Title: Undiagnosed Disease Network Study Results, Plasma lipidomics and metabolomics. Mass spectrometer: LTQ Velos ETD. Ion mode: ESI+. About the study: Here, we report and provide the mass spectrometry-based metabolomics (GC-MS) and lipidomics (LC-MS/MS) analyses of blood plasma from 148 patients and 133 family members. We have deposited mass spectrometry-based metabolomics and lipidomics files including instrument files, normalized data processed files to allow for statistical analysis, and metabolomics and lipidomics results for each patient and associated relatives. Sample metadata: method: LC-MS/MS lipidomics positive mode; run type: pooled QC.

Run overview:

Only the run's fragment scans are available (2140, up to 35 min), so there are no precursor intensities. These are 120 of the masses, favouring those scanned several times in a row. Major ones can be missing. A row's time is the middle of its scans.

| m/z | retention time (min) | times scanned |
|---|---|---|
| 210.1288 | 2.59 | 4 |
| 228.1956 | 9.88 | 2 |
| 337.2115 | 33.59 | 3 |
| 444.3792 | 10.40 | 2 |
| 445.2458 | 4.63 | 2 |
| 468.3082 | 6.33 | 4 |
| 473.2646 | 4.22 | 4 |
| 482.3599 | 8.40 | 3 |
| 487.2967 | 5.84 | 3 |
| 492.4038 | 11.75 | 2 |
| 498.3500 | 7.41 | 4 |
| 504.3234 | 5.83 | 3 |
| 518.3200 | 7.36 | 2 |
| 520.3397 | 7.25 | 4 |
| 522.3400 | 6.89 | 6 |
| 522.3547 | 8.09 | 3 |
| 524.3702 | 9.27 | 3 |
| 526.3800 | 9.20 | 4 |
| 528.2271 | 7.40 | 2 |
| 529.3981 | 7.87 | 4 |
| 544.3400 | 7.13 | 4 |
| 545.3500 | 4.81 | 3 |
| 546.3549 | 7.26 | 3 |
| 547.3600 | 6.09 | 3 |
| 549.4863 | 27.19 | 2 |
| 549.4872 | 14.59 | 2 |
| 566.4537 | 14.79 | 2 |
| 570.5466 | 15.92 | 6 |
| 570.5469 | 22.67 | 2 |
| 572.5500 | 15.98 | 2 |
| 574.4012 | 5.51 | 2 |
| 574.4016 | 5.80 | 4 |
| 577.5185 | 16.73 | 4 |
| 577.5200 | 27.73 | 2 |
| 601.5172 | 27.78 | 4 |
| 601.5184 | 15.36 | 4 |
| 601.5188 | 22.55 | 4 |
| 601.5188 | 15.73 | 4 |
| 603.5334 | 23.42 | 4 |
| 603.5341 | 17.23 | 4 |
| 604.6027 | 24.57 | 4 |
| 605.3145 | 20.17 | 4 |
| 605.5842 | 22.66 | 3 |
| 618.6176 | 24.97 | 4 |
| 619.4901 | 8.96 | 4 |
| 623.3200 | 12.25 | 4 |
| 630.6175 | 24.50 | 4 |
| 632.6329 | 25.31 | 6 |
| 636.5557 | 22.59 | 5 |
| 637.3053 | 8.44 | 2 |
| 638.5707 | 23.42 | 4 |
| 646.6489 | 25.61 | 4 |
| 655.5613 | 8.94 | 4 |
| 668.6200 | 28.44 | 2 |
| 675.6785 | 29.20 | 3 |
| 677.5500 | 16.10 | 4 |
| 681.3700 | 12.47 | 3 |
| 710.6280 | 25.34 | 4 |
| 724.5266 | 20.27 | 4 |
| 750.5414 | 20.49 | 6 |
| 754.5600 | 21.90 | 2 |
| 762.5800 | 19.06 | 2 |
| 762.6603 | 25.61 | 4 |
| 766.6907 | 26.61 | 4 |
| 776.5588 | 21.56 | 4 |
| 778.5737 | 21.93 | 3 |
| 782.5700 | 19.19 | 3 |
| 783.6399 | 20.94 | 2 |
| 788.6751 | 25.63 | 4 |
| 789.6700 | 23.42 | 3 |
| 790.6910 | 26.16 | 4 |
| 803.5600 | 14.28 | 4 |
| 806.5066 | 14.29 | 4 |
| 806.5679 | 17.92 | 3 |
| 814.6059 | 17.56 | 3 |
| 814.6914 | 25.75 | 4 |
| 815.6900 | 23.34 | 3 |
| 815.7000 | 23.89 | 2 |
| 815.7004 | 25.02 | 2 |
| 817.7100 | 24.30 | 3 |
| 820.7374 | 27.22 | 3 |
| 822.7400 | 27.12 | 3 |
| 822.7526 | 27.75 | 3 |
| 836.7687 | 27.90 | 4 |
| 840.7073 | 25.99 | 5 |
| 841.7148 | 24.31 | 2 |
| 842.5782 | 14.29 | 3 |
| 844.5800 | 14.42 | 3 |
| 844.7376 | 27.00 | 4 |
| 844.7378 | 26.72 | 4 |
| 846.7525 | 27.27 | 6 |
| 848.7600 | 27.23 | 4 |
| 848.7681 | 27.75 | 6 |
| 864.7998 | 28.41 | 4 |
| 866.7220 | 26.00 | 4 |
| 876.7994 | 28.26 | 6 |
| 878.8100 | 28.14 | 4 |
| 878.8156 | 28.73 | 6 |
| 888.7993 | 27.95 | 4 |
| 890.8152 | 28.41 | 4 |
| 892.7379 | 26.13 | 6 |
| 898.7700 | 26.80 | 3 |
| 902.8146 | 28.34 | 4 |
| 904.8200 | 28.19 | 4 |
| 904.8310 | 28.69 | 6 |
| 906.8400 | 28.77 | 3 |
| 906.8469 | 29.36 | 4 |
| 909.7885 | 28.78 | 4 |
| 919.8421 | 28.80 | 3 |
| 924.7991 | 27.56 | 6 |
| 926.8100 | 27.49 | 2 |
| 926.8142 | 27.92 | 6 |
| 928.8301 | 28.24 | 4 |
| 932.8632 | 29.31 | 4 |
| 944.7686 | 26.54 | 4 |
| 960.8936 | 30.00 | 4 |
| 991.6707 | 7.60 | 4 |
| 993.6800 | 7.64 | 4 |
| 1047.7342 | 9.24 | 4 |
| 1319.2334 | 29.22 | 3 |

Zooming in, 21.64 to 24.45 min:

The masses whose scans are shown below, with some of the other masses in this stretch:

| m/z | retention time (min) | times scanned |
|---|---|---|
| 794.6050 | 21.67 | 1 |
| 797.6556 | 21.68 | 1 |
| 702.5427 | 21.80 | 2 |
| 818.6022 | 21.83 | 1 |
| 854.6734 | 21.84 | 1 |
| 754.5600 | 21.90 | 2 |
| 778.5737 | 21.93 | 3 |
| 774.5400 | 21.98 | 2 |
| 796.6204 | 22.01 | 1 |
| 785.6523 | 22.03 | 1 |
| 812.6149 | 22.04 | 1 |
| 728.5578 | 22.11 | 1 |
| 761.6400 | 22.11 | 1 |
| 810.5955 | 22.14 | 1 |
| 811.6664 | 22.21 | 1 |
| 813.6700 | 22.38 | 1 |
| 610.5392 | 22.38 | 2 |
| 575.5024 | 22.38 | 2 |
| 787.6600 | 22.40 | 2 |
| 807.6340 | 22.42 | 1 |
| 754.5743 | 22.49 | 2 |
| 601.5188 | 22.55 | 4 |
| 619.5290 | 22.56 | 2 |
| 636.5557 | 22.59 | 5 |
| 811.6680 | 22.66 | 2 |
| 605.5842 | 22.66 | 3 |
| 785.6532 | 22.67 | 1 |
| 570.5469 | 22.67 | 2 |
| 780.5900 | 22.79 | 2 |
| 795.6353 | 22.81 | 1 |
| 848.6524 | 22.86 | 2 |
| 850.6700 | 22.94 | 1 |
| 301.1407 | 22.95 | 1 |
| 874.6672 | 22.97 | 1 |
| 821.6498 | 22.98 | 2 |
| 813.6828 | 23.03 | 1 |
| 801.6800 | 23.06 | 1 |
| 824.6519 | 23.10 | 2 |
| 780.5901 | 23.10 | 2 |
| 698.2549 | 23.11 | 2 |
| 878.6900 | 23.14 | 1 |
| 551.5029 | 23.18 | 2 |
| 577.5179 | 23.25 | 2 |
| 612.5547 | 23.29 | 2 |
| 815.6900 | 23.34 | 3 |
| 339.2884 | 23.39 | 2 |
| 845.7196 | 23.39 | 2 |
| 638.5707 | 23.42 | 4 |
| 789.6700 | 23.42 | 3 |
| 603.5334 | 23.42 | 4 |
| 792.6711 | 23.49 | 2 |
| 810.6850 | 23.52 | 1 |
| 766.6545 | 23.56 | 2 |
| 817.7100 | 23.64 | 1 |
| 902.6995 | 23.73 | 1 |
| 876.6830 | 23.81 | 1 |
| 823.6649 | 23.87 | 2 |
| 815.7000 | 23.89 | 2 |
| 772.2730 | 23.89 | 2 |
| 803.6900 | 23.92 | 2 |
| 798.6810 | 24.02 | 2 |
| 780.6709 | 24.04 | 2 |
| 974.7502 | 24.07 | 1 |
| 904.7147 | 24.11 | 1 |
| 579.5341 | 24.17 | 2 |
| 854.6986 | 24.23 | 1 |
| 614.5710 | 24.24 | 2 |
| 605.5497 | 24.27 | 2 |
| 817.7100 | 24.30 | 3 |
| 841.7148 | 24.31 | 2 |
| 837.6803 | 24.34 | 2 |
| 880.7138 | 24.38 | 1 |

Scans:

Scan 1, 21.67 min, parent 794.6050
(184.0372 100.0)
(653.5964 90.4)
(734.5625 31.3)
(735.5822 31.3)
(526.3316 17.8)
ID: Tentative composition C46H85NO7P+. Class: Glycerophospholipids.
Fragment ions:
  184.0372 = C4H11NO5P+
  526.3316 = C28H49NO6P+
  734.5625 = C44H79O6P+•

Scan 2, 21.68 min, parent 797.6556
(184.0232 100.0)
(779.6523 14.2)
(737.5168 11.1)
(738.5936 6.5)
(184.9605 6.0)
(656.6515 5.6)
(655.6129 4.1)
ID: Tentative composition C46H90N2O6P+. A better scan would help confirm this.

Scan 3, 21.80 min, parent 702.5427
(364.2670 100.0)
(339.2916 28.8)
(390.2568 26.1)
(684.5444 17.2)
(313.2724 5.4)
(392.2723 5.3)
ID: Ion formula C39H77NO7P+; adduct and structure open. A better scan would help confirm this.

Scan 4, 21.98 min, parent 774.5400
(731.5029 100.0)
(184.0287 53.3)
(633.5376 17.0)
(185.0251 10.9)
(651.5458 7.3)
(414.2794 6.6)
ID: Tentative composition C43H78NNaO7P+. A better scan would help confirm this.

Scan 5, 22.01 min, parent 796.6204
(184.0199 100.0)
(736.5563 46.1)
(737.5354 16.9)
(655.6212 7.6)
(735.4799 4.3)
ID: Tentative composition C46H87NO7P+. This ion alone may not settle the call. Some main peaks are unassigned, so the spectrum may be mixed.

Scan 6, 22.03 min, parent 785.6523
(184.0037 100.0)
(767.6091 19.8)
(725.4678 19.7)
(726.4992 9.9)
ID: Tentative composition C45H90N2O6P+. A better scan would help confirm this.

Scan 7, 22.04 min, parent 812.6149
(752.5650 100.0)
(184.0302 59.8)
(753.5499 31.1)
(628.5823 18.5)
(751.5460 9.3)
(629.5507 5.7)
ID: Ion formula C46H87NO8P+; adduct and structure open. A better scan would help confirm this.

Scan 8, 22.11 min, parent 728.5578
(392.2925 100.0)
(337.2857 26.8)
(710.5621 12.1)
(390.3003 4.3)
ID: A weak lead: PE 36:1, C41H80NO8P, [M+H-H2O]+. A better scan would help confirm this.
Fragment ions:
  337.2857 = C18H42O3P+
  390.3003 = C24H40NO3+
  392.2925 = C20H43NO4P+

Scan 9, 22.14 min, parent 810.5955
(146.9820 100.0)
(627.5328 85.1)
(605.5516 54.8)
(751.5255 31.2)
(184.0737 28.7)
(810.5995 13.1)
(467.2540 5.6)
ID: Tentative composition C44H86NNaO8P+. A better scan would help confirm this.
Fragment ions:
  146.9820 = C2H5NaO4P+
  467.2540 = C23H41NaO6P+
  605.5516 = C39H73O4+
  751.5255 = C41H77NaO8P+ loss of C3H9N
  810.5995 = precursor

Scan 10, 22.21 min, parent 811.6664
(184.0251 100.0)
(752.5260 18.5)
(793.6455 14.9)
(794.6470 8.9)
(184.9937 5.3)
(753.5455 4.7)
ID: Tentative composition C47H92N2O6P+. A better scan would help confirm this.

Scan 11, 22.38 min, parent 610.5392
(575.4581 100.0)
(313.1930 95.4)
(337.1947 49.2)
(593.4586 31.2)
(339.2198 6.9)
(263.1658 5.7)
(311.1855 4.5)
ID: Ion formula C37H72NO5+; adduct and structure open. A better scan would help confirm this. Some main peaks are unassigned, so the spectrum may be mixed.

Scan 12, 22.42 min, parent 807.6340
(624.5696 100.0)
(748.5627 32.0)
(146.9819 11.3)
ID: A weak lead: SM 40:2;O2, C45H89N2O6P, [M+Na]+.
Fragment ions:
  146.9819 = C2H5NaO4P+
  748.5627 = C42H80NNaO6P+ loss of C3H9N

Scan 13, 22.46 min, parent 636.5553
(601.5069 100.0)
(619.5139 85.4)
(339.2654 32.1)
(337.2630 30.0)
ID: Ion formula C39H74NO5+; adduct and structure open. A better scan would help confirm this.

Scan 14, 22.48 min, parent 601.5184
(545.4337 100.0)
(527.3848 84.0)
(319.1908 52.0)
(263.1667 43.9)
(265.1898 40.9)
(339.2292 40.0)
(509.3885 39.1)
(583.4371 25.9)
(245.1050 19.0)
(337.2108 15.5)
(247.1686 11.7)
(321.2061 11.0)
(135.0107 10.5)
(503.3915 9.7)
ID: Tentative composition C39H69O4+. A better scan would help confirm this. Some main peaks are unassigned, so the spectrum may be mixed.

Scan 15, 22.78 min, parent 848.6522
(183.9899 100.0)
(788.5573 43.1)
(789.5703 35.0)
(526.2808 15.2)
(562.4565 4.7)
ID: Tentative composition C50H91NO7P+. A better scan would help confirm this. Some main peaks are unassigned, so the spectrum may be mixed.

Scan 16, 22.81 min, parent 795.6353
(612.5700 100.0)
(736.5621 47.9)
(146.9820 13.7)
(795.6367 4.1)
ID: C44H89N2NaO6P+; most likely C44H89N2O6P as [M+Na]+. No structure assigned. Class: Sphingolipids.
Fragment ions:
  146.9820 = C2H5NaO4P+
  736.5621 = C41H80NNaO6P+ loss of C3H9N
  795.6367 = precursor

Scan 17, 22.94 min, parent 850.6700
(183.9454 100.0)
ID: Tentative composition C50H93NO7P+. A better scan would help confirm this. Some main peaks are unassigned, so the spectrum may be mixed.

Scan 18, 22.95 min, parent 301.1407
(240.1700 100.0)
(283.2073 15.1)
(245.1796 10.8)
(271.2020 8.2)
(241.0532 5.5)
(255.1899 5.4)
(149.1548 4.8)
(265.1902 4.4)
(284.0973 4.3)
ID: Tentative composition C16H22NaO4+. This ion alone may not settle the call. Some main peaks are unassigned, so the spectrum may be mixed.

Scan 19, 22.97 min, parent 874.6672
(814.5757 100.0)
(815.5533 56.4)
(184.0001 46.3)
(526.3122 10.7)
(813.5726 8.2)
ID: Tentative composition C52H93NO7P+. A better scan would help confirm this. Some main peaks are unassigned, so the spectrum may be mixed.

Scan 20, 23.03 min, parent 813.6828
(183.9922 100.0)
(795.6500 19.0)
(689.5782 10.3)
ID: C47H94N2O6P+; most likely C47H93N2O6P as [M+H]+. No structure assigned. A better scan would help confirm this.
Fragment ions:
  183.9922 = C7H5O4P+•
  795.6500 = C47H90NO6P+•

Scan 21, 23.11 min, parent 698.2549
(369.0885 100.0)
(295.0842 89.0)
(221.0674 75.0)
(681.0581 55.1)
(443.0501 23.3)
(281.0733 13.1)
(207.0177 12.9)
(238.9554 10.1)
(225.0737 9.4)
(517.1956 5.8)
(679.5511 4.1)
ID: Reads as siloxane background ion. A better scan would help confirm this.

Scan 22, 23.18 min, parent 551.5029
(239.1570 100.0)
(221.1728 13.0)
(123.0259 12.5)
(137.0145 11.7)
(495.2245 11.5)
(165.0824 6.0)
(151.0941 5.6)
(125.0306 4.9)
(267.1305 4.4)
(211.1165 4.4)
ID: Ion formula C35H67O4+; adduct and structure open. A better scan would help confirm this. Some main peaks are unassigned, so the spectrum may be mixed.

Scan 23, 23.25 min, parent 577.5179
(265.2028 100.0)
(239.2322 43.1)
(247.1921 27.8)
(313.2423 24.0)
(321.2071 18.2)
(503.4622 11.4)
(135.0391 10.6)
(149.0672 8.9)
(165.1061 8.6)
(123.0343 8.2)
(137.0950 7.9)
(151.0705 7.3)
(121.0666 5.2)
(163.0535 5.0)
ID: Tentative composition C37H69O4+. A better scan would help confirm this. Some main peaks are unassigned, so the spectrum may be mixed.

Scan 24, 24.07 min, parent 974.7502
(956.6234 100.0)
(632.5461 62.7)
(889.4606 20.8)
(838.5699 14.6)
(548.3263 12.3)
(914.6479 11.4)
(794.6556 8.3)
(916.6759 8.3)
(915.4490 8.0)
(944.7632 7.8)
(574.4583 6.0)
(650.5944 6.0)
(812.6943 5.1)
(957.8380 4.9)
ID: Tentative composition C54H104NO13+. A better scan would help confirm this. Some main peaks are unassigned, so the spectrum may be mixed.

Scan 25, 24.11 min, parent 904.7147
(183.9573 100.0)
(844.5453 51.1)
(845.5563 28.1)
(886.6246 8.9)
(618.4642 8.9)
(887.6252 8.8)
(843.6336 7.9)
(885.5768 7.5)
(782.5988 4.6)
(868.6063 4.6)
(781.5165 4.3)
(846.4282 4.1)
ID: Tentative composition C54H99NO7P+. A better scan would help confirm this.

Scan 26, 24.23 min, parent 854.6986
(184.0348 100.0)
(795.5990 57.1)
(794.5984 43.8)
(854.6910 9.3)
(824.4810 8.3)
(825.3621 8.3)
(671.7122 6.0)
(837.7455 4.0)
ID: Tentative composition C50H97NO7P+. A better scan would help confirm this.

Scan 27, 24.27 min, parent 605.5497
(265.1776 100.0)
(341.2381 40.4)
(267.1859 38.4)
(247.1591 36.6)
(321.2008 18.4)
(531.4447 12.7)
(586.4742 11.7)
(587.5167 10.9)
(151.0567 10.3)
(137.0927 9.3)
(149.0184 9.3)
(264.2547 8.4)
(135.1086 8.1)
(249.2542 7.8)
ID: Ion formula C39H73O4+; adduct and structure open. A better scan would help confirm this.

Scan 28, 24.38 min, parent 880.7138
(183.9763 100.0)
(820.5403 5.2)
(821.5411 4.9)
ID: Tentative composition C52H99NO7P+. A better scan would help confirm this.

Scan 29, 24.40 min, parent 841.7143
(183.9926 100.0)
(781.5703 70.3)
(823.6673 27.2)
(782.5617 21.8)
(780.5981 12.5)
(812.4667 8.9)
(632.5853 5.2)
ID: Tentative composition C49H98N2O6P+. A better scan would help confirm this. Some main peaks are unassigned, so the spectrum may be mixed.

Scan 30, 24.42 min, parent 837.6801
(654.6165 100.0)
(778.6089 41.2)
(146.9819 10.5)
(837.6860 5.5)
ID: Probably SM 42:1;O2, C47H95N2O6P, as [M+Na]+.
Fragment ions:
  146.9819 = C2H5NaO4P+
  778.6089 = C44H86NNaO6P+ loss of C3H9N
  837.6860 = precursor

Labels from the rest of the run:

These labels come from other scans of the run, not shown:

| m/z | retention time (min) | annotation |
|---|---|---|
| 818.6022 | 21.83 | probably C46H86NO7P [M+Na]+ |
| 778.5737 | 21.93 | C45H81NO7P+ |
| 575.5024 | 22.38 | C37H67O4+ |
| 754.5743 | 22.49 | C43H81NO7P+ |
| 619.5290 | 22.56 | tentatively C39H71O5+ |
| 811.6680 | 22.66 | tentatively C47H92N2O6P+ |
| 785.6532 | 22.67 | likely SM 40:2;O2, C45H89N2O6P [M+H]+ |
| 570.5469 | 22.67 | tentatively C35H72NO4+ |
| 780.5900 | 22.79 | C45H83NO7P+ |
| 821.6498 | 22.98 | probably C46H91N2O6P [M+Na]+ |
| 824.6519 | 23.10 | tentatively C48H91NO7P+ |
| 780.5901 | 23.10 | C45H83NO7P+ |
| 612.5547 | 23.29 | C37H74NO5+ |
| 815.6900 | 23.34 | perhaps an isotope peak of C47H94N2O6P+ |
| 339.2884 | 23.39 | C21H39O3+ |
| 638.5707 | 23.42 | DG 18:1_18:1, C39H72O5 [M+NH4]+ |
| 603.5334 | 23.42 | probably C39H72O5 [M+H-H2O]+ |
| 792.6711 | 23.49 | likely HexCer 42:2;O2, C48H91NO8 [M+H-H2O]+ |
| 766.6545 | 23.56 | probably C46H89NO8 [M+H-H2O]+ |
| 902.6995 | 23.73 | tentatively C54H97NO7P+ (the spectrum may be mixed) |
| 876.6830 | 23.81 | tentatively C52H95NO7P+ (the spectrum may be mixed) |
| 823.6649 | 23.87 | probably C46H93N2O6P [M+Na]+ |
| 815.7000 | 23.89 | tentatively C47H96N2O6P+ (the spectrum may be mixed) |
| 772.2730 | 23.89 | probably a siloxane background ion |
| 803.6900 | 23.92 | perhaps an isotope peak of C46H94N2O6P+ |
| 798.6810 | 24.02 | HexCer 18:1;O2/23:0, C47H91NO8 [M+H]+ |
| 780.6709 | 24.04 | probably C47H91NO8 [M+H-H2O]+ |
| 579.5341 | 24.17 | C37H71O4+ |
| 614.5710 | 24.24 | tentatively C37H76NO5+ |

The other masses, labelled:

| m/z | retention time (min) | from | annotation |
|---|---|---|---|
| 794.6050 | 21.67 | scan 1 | tentatively C46H85NO7P+ |
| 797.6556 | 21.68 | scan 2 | tentatively C46H90N2O6P+ |
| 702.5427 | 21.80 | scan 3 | probably C39H77NO7P+ |
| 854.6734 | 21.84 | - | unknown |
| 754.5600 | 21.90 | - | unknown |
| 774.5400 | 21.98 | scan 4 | tentatively C43H78NNaO7P+ |
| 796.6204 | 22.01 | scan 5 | tentatively C46H87NO7P+ (the spectrum may be mixed) |
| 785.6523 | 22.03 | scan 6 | tentatively C45H90N2O6P+ |
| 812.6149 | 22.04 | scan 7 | probably C46H87NO8P+ |
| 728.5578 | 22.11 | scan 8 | tentatively PE 36:1, C41H80NO8P [M+H-H2O]+ |
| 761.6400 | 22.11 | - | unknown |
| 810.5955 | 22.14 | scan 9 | tentatively C44H86NNaO8P+ |
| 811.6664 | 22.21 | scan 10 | tentatively C47H92N2O6P+ |
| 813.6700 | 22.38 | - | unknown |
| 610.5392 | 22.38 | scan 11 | probably C37H72NO5+ (the spectrum may be mixed) |
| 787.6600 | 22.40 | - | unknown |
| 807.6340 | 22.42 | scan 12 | tentatively SM 40:2;O2, C45H89N2O6P [M+Na]+ |
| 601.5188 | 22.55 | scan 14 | tentatively C39H69O4+ (the spectrum may be mixed) |
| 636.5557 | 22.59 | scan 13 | probably C39H74NO5+ |
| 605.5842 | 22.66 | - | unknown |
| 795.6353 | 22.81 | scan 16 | probably C44H89N2O6P [M+Na]+ |
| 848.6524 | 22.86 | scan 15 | tentatively C50H91NO7P+ (the spectrum may be mixed) |
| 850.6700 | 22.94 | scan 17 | tentatively C50H93NO7P+ (the spectrum may be mixed) |
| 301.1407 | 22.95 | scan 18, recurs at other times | tentatively C16H22NaO4+ (the spectrum may be mixed) (perhaps background, or a peak's tail) |
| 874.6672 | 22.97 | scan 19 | tentatively C52H93NO7P+ (the spectrum may be mixed) |
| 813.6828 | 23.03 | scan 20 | probably C47H93N2O6P [M+H]+ |
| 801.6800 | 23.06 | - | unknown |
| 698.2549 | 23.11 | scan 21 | probably a siloxane background ion |
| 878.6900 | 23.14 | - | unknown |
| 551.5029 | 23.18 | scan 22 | probably C35H67O4+ (the spectrum may be mixed) |
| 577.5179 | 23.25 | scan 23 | tentatively C37H69O4+ (the spectrum may be mixed) |
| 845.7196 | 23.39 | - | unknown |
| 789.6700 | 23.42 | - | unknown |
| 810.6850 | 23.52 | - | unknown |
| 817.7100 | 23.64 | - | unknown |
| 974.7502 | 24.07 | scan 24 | tentatively C54H104NO13+ (the spectrum may be mixed) |
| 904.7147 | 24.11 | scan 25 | tentatively C54H99NO7P+ |
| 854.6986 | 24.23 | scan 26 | tentatively C50H97NO7P+ |
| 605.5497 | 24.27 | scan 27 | probably C39H73O4+ |
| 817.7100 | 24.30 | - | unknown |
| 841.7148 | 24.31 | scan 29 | tentatively C49H98N2O6P+ (the spectrum may be mixed) |
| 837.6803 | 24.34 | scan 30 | likely SM 42:1;O2, C47H95N2O6P [M+Na]+ |
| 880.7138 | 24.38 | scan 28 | tentatively C52H99NO7P+ |